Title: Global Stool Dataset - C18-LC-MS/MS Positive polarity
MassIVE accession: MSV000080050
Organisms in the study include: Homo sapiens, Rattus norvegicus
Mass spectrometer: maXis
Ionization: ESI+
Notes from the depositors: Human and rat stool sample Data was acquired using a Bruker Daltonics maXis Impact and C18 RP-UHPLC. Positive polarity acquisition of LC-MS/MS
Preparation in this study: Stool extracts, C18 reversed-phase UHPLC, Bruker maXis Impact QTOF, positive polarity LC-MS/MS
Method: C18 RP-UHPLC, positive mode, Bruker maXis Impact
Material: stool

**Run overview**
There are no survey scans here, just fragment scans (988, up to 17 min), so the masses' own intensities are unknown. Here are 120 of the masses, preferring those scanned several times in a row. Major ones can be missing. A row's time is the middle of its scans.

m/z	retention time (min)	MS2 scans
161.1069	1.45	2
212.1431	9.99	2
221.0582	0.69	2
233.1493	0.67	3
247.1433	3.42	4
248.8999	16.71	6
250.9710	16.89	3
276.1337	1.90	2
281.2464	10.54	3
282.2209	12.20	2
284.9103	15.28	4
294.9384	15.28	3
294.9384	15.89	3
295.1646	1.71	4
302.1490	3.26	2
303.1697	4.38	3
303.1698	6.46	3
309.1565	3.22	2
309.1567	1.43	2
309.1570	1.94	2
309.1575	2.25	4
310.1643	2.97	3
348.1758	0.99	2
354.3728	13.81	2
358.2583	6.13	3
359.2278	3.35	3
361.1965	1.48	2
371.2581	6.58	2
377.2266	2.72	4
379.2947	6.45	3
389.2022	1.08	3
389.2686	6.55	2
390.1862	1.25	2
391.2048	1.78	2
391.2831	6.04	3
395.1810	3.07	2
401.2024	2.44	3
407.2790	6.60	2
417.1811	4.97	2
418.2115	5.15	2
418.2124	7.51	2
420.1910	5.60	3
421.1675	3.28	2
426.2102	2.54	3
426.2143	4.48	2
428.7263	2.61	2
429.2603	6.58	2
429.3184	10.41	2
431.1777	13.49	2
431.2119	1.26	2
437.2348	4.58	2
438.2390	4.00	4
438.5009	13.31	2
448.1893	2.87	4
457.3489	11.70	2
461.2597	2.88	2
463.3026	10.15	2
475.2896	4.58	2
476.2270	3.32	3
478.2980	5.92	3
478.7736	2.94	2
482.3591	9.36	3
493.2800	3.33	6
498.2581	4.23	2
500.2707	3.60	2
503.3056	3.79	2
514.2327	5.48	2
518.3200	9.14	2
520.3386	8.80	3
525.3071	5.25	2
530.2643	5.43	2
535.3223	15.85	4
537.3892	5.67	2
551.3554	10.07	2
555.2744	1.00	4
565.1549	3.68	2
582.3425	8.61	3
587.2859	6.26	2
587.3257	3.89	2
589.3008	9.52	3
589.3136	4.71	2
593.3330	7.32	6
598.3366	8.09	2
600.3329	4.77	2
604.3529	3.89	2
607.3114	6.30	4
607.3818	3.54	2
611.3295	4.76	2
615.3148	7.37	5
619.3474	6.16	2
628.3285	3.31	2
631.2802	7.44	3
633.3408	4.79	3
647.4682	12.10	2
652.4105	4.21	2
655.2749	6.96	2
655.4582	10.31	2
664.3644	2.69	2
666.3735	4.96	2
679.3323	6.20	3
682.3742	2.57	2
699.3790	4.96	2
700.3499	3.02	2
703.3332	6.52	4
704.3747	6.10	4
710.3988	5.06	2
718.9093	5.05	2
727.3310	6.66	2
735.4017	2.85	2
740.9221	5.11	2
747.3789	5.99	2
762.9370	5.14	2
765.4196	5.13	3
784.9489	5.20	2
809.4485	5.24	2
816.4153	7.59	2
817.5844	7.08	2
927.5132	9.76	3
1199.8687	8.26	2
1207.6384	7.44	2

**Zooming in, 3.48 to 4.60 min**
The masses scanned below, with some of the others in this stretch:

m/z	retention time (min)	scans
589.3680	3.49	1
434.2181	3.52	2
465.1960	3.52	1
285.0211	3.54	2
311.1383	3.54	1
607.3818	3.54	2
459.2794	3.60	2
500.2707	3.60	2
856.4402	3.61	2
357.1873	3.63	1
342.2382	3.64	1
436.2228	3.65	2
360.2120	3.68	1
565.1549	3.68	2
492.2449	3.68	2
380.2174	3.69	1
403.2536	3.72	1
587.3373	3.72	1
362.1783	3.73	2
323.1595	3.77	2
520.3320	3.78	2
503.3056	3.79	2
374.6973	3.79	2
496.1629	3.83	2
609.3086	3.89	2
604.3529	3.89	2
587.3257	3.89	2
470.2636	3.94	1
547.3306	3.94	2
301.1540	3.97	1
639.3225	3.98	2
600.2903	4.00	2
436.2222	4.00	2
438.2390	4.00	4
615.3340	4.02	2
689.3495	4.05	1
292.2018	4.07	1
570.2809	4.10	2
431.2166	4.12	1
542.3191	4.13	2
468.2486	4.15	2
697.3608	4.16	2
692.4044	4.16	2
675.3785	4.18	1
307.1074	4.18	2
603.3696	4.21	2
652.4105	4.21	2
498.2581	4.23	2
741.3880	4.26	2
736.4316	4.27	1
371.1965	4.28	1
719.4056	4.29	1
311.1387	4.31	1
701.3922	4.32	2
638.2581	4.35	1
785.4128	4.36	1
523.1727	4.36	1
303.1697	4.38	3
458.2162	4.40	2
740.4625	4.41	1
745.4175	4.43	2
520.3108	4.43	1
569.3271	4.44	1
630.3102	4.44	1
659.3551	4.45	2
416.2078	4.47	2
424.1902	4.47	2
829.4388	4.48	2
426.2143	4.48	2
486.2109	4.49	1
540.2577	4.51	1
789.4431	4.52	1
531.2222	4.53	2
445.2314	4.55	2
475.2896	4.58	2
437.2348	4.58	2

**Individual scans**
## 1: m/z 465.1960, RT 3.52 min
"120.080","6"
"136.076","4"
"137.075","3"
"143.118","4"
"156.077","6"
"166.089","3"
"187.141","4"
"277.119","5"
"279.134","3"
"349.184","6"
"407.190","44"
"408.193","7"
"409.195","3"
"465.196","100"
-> Fragments with one fitting formula: 143.118 C7H15N2O+, 136.076 C8H10NO+, 120.080 C8H10N+.

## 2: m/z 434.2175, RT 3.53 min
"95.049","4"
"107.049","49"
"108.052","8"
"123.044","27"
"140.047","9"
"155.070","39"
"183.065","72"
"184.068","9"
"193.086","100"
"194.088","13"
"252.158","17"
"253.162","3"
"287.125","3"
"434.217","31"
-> Fragments with one fitting formula: 155.070 C8H11O3+, 123.044 C7H7O2+, 107.049 C7H7O+.

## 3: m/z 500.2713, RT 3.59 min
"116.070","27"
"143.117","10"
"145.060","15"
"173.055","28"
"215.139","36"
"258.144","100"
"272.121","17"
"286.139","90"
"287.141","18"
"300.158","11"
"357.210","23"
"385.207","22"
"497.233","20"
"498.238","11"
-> Fragments: 357.210 C16H29N4O5+, 286.139 C12H20N3O5+, 258.144 C11H20N3O4+, 215.139 C10H19N2O3+, 173.055 C6H9N2O4+, 116.070 C5H10NO2+. Likely formula C22H37N5O8 ([M+H]+, ion C22H38N5O8+). (p = 0.93)

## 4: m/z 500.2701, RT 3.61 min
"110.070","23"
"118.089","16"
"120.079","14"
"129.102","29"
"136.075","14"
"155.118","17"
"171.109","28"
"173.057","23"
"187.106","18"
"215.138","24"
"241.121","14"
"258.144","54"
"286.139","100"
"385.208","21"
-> Likely formula C22H37N5O8 ([M+H]+, ion C22H38N5O8+). This scan alone may not settle the call. (p = 0.91)

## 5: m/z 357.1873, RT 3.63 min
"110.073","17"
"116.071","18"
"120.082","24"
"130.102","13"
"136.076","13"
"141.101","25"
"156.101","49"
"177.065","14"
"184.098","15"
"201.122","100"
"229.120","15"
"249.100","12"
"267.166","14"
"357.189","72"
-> Fragments with one fitting formula: 116.071 C5H10NO2+.

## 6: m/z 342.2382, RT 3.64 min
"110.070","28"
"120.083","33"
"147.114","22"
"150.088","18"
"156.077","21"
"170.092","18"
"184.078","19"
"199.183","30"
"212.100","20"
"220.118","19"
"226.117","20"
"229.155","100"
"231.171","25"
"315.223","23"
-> Tentative composition C17H32N3O4+. This scan alone may not settle the call. Much of the strong signal is not assigned to this ion.

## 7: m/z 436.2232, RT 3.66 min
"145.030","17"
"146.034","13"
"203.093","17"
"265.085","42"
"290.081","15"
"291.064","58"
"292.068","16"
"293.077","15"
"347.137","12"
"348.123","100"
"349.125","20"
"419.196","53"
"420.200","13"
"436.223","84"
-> Peaks explained: 419.196 C25H27N2O4+, 348.123 C21H18NO4+, 291.064 C18H11O4+, 290.081 C18H12NO3+, 265.085 C17H13O3+, 146.034 C7H4N3O+. Likely formula C25H29N3O4 ([M+H]+, ion C25H30N3O4+). (p = 0.98).
Chance of each structure for C25H29N3O4 [M+H]+: Cadabicine, O=C1C=Cc2ccc(O)c(c2)Oc2ccc(cc2)C=CC(=O)NCCCNCCCCN1, p=0.28; O=C1C=Cc2ccc(cc2)Oc2cc(ccc2O)C=CC(=O)NCCCNCCCCN1 (in silico), p=0.08; not listed, p=0.64

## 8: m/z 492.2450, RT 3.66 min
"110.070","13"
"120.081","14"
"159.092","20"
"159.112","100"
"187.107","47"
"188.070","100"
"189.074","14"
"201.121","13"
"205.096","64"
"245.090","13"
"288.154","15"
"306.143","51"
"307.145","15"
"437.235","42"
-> Assigned ions: 188.070 C11H10NO2+, 159.112 C7H15N2O2+. Likely formula C23H33N5O7 ([M+H]+, ion C23H34N5O7+). (p = 0.94).
Chance of each structure for C23H33N5O7 [M+H]+: CC(C)C(NC(=O)C(N)CO)C(=O)NC(C(=O)NC(Cc1c[nH]c2ccccc12)C(=O)O)C(C)O (in silico), p=0.21; not listed, p=0.79

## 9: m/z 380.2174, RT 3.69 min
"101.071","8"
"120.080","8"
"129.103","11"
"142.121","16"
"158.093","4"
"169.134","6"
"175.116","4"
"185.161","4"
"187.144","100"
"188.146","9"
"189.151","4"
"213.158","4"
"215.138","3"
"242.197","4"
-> Likely formula C19H29N3O5 ([M+H]+, ion C19H30N3O5+). (p = 0.79).
Chance of each structure for C19H29N3O5 [M+H]+: Thr-Leu-Phe, CC(C)CC(NC(=O)C(N)C(C)O)C(=O)NC(Cc1ccccc1)C(=O)O, p=0.22; Thr-Ile-Phe, CCC(C)C(NC(=O)C(N)C(C)O)C(=O)NC(Cc1ccccc1)C(=O)O, p=0.16; Leu-Thr-Phe, CC(C)CC(N)C(=O)NC(C(=O)NC(Cc1ccccc1)C(=O)O)C(C)O, p=0.03; not listed, p=0.59

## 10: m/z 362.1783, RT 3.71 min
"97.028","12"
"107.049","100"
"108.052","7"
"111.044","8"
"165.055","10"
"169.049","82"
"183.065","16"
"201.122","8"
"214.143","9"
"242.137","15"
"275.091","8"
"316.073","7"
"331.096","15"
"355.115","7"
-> Fragments with one fitting formula: 111.044 C6H7O2+, 107.049 C7H7O+, 97.028 C5H5O2+.

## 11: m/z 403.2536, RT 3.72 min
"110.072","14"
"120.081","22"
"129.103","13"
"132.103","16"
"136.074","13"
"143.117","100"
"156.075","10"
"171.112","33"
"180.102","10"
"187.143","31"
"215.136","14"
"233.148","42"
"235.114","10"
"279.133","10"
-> Fragments with one fitting formula: 156.075 C6H10N3O2+, 120.081 C8H10N+.

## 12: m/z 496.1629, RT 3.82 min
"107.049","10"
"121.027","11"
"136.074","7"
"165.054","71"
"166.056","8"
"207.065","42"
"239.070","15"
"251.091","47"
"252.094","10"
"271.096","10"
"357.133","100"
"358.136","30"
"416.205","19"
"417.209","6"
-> Losses from the precursor: SO3 to 416.205. Fragments with one fitting formula: 107.049 C7H7O+.

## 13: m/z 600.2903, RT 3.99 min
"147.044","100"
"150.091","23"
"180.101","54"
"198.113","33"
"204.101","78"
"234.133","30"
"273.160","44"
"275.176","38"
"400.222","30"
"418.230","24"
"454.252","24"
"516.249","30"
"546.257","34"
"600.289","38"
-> Assigned ions: 204.101 C12H14NO2+, 147.044 C9H7O2+. Likely formula C31H41N3O9 ([M+H]+, ion C31H42N3O9+). (p = 0.92).
Chance of each structure for C31H41N3O9 [M+H]+: O=C(C=Cc1ccc(O)cc1)NCCCN(CCCCNCC(=O)C(O)C(O)C(O)CO)C(=O)C=Cc1ccc(O)cc1 (in silico), p=0.14; not listed, p=0.86

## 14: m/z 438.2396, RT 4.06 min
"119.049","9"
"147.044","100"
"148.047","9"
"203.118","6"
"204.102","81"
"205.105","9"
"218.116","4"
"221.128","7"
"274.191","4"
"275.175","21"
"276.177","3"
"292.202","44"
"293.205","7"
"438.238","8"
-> Neutral losses: C9H6O2 (a coumaroyl unit) to 292.202. Marker ions: 147.044 coumaroyl acylium. Dicoumaroyl Spermidine, C25H31N3O4, [M+H]+, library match (level 2). SMILES O=C(C=Cc1ccc(O)cc1)NCCCCNCCCNC(=O)C=Cc1ccc(O)cc1

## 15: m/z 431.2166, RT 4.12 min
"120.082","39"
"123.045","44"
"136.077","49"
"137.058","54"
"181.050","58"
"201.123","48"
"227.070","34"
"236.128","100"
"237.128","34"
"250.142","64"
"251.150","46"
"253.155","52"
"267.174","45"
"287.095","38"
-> Fragments: 253.155 C13H21N2O3+, 250.142 C14H20NO3+, 236.128 C13H18NO3+, 201.123 C9H17N2O3+. Tentative composition C23H31N2O6+. (p = 0.63)

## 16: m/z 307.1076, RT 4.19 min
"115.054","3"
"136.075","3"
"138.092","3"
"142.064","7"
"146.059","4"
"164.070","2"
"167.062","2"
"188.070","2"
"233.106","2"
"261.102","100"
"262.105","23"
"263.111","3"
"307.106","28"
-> Assigned ions: 261.102 C17H13N2O+, 146.059 C9H8NO+, 142.064 C10H8N+. Likely formula C18H14N2O3 ([M+H]+, ion C18H15N2O3+). (p = 0.91)

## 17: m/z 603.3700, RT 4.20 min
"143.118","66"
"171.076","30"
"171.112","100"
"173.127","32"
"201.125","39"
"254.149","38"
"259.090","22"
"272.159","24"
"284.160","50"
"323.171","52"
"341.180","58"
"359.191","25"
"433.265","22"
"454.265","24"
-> Assigned product ions: 171.112 C8H15N2O2+, 143.118 C7H15N2O+. Likely formula C27H50N6O9 ([M+H]+, ion C27H51N6O9+). (p = 0.93)

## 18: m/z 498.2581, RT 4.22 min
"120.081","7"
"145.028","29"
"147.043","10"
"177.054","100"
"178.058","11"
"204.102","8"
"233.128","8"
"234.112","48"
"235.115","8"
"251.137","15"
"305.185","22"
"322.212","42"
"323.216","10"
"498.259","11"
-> The precursor loses C10H8O3 (a feruloyl unit) to 322.212. Diagnostic: 177.054 feruloyl acylium. Level 3: C27H35N3O6 | [M+H]+ | Di-feruloyl-spermidine or isomer | COc1cc(C=CC(=O)NCCCCNCCCNC(=O)C=Cc2ccc(O)c(OC)c2)ccc1O

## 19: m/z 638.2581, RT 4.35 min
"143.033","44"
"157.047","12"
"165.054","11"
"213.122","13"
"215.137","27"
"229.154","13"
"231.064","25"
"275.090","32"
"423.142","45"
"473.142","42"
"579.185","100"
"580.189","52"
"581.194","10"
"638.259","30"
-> Losses from the precursor: C3H9N to 579.185.

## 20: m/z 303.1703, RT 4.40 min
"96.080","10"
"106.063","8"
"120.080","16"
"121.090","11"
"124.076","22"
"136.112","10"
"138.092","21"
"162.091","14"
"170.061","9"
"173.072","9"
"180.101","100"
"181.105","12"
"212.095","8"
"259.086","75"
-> Fragments: 180.101 C10H14NO2+, 124.076 C7H10NO+, 120.080 C8H10N+. Likely formula C17H22N2O3 ([M+H]+, ion C17H23N2O3+). (p = 0.78)

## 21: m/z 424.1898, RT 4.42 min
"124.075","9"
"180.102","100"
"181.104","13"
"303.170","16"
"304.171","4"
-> Formula candidates: C20H30N3O5S+, score 0.19. Fragments with one fitting formula: 124.075 C7H10NO+.

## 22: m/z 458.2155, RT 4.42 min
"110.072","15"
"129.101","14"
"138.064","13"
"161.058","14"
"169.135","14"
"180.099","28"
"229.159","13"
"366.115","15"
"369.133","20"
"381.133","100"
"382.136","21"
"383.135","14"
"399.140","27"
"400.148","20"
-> Losses from the precursor: C3H9N to 399.140.

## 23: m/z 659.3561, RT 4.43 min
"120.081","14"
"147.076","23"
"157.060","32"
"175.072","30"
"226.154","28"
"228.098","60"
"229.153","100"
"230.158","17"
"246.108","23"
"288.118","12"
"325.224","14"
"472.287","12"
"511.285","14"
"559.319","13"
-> Fragments with one fitting formula: 157.060 C6H9N2O3+, 147.076 C5H11N2O3+, 120.081 C8H10N+.

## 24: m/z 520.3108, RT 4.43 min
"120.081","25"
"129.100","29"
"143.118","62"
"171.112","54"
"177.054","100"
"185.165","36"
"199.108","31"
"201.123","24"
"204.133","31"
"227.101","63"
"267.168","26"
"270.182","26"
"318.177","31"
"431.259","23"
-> Fragments with one fitting formula: 143.118 C7H15N2O+, 120.081 C8H10N+.

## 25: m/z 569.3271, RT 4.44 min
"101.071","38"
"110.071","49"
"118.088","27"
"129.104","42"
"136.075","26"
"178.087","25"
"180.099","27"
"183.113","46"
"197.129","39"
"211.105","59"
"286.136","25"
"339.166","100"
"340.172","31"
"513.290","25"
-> Likely formula C26H44N6O8 ([M+H]+, ion C26H45N6O8+). This scan alone may not settle the call. (p = 0.90).
Chance of each structure for C26H44N6O8 [M+H]+: CCC(C)C(NC(=O)C(CCC(N)=O)NC(=O)C(NC(=O)C1CCC(=O)N1)C(C)C)C(=O)NC(C(=O)O)C(C)C (in silico), p=0.07; CC(C)CC(NC(=O)C(CCC(N)=O)NC(=O)C(NC(=O)C1CCC(=O)N1)C(C)C)C(=O)NC(C(=O)O)C(C)C (in silico), p=0.03; not listed, p=0.90

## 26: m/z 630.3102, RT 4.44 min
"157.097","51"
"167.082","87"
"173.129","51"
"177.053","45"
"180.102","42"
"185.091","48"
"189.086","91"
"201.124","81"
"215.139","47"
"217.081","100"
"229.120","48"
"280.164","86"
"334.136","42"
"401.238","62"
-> No annotation.

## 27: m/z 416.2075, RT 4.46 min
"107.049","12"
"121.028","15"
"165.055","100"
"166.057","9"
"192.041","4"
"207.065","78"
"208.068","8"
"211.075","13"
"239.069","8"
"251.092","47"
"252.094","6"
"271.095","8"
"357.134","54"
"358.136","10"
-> Assigned product ions: 357.134 C20H21O6+, 207.065 C11H11O4+, 165.055 C9H9O3+. Tentative composition C23H30NO6+. (p = 0.55)

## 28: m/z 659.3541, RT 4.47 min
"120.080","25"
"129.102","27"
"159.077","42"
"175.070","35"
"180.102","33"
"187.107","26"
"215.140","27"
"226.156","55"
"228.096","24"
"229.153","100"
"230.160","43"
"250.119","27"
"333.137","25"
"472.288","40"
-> Fragments with one fitting formula: 129.102 C6H13N2O+, 120.080 C8H10N+.

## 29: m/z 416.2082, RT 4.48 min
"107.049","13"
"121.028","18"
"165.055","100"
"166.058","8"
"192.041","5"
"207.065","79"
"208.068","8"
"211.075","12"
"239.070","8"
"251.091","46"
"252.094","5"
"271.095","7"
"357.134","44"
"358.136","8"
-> Assigned ions: 357.134 C20H21O6+, 251.091 C13H15O5+, 207.065 C11H11O4+, 165.055 C9H9O3+, 121.028 C7H5O2+, 107.049 C7H7O+. Tentative composition C23H30NO6+. (p = 0.55)

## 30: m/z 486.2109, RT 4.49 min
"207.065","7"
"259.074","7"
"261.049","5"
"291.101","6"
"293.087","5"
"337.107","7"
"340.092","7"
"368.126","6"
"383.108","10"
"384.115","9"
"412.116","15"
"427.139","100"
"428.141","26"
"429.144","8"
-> Formula candidates: C26H32NO8+, score 0.40.

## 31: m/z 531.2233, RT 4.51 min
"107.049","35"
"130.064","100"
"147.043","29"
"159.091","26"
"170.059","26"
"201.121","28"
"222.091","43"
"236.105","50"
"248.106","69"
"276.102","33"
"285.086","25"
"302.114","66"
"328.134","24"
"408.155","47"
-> Fragments: 302.114 C15H16N3O4+, 248.106 C17H14NO+, 130.064 C9H8N+. Tentative composition C29H31N4O6+. (p = 0.53)

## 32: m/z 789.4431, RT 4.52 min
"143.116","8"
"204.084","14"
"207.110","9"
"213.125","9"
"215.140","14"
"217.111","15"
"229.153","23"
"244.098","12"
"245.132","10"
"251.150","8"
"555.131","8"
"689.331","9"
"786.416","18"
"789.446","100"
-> Tentative composition C34H70NaO18+. Another ion of the same compound would help confirm this.

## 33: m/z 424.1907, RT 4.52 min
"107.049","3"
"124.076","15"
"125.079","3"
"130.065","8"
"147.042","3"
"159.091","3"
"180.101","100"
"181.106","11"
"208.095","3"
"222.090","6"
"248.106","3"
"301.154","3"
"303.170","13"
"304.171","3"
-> Fragments with one fitting formula: 130.065 C9H8N+, 124.076 C7H10NO+.

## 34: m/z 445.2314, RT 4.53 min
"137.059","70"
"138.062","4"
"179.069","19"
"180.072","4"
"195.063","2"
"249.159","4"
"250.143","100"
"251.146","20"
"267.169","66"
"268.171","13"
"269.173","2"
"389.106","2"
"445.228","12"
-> [M+H]+ of C24H32N2O6; best candidate, uncertain: JBIR-94, COc1cc(CCC(=O)NCCCCNC(=O)CCc2ccc(O)c(OC)c2)ccc1O. (p = 0.66).
Chance of each structure for C24H32N2O6 [M+H]+: JBIR-94, COc1cc(CCC(=O)NCCCCNC(=O)CCc2ccc(O)c(OC)c2)ccc1O, p=0.66; not listed, p=0.34

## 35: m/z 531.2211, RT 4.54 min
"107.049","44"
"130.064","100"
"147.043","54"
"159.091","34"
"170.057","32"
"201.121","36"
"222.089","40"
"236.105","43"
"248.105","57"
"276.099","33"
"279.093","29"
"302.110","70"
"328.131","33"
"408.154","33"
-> Peaks explained: 159.091 C10H11N2+, 147.043 C9H7O2+, 130.064 C9H8N+, 107.049 C7H7O+. Tentative composition C29H31N4O6+. (p = 0.53)

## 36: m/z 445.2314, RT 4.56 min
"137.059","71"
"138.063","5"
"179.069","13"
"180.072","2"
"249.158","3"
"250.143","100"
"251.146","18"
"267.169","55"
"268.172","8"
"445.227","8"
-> Assigned ions: 250.143 C14H20NO3+, 137.059 C8H9O2+. [M+H]+ of C24H32N2O6; best candidate, uncertain: JBIR-94, COc1cc(CCC(=O)NCCCCNC(=O)CCc2ccc(O)c(OC)c2)ccc1O. (p = 0.67).
Chance of each structure for C24H32N2O6 [M+H]+: JBIR-94, COc1cc(CCC(=O)NCCCCNC(=O)CCc2ccc(O)c(OC)c2)ccc1O, p=0.67; not listed, p=0.33

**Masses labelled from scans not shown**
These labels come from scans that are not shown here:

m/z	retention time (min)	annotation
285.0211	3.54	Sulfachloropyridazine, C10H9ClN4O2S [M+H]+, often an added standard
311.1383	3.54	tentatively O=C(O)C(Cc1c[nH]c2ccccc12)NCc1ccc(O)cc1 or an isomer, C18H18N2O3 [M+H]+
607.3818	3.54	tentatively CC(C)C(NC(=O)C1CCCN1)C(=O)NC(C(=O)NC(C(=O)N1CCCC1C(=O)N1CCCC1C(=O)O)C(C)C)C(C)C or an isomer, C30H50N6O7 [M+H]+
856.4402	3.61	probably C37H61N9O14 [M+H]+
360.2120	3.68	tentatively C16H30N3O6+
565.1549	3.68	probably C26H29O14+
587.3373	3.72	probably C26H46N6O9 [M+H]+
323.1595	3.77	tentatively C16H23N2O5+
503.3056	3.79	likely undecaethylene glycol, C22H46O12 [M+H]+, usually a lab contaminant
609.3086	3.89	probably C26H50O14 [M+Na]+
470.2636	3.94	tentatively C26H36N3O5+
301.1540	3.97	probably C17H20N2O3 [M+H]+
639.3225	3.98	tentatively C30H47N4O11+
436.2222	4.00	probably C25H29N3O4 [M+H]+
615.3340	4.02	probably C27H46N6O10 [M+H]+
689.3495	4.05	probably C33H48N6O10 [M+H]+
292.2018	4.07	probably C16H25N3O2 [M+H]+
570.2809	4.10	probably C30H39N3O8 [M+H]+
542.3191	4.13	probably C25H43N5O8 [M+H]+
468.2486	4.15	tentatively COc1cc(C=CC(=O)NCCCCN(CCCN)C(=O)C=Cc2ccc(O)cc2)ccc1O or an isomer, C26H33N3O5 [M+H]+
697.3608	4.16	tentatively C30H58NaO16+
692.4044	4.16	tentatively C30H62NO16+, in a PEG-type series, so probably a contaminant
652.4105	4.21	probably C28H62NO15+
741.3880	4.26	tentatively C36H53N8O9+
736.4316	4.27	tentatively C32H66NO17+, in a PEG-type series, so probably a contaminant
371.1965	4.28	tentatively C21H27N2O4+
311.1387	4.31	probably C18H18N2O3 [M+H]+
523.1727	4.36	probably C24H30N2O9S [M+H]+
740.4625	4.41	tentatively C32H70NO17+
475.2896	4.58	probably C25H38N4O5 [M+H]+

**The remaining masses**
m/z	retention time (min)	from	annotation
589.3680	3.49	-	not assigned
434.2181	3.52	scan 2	not assigned
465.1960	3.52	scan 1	not assigned
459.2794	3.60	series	probably an ethoxylated polymer, one of a series 44.026 Da apart in neutral mass
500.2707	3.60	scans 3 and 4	probably C22H37N5O8 [M+H]+
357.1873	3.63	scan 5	not assigned
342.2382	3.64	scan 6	tentatively C17H32N3O4+ (the spectrum may be mixed)
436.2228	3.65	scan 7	probably C25H29N3O4 [M+H]+
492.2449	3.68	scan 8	probably C23H33N5O7 [M+H]+
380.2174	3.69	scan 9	probably C19H29N3O5 [M+H]+
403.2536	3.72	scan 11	not assigned
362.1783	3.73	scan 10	not assigned
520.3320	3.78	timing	probably [M+NH4]+ of the molecule that gives 503.3056 (likely undecaethylene glycol), usually a lab contaminant
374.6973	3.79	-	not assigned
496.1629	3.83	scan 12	not assigned
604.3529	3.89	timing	probably [M+NH4]+ of the molecule that gives 609.3086 (C26H50O14)
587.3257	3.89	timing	probably [M+H]+ of the molecule that gives 609.3086 (C26H50O14)
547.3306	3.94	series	probably an ethoxylated polymer, one of a series 44.026 Da apart in neutral mass
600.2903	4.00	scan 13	probably C31H41N3O9 [M+H]+
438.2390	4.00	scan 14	putatively Dicoumaroyl Spermidine, C25H31N3O4 [M+H]+
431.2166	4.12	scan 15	tentatively C23H31N2O6+
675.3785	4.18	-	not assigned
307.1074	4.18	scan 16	probably C18H14N2O3 [M+H]+
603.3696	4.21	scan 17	probably C27H50N6O9 [M+H]+
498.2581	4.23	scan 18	tentatively Di-feruloyl-spermidine or an isomer, C27H35N3O6 [M+H]+
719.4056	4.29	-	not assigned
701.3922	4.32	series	probably an ethoxylated polymer, one of a series 44.026 Da apart in neutral mass
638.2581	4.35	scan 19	not assigned
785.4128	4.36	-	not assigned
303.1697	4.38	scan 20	probably C17H22N2O3 [M+H]+
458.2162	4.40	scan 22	not assigned
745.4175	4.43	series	probably an ethoxylated polymer, one of a series 44.026 Da apart in neutral mass
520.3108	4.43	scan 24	not assigned
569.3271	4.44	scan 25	probably C26H44N6O8 [M+H]+
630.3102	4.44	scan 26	not assigned
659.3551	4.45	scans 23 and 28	not assigned
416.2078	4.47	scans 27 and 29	tentatively C23H30NO6+
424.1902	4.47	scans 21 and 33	not assigned
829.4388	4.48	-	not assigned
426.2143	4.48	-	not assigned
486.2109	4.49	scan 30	not assigned
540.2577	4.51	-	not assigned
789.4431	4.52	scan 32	tentatively C34H70NaO18+, in a PEG-type series, so probably a contaminant
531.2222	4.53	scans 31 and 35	tentatively C29H31N4O6+
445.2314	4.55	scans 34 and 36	tentatively JBIR-94, C24H32N2O6 [M+H]+
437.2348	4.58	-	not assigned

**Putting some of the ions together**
- At 3.79 min, 2 masses probably come from one molecule, likely undecaethylene glycol (C22H46O12), usually a lab contaminant: 503.3056 [M+H]+ and 520.3320 [M+NH4]+.
- At 3.89 min, 3 masses probably come from one molecule, C26H50O14: 609.3086 [M+Na]+, 587.3257 [M+H]+ and 604.3529 [M+NH4]+.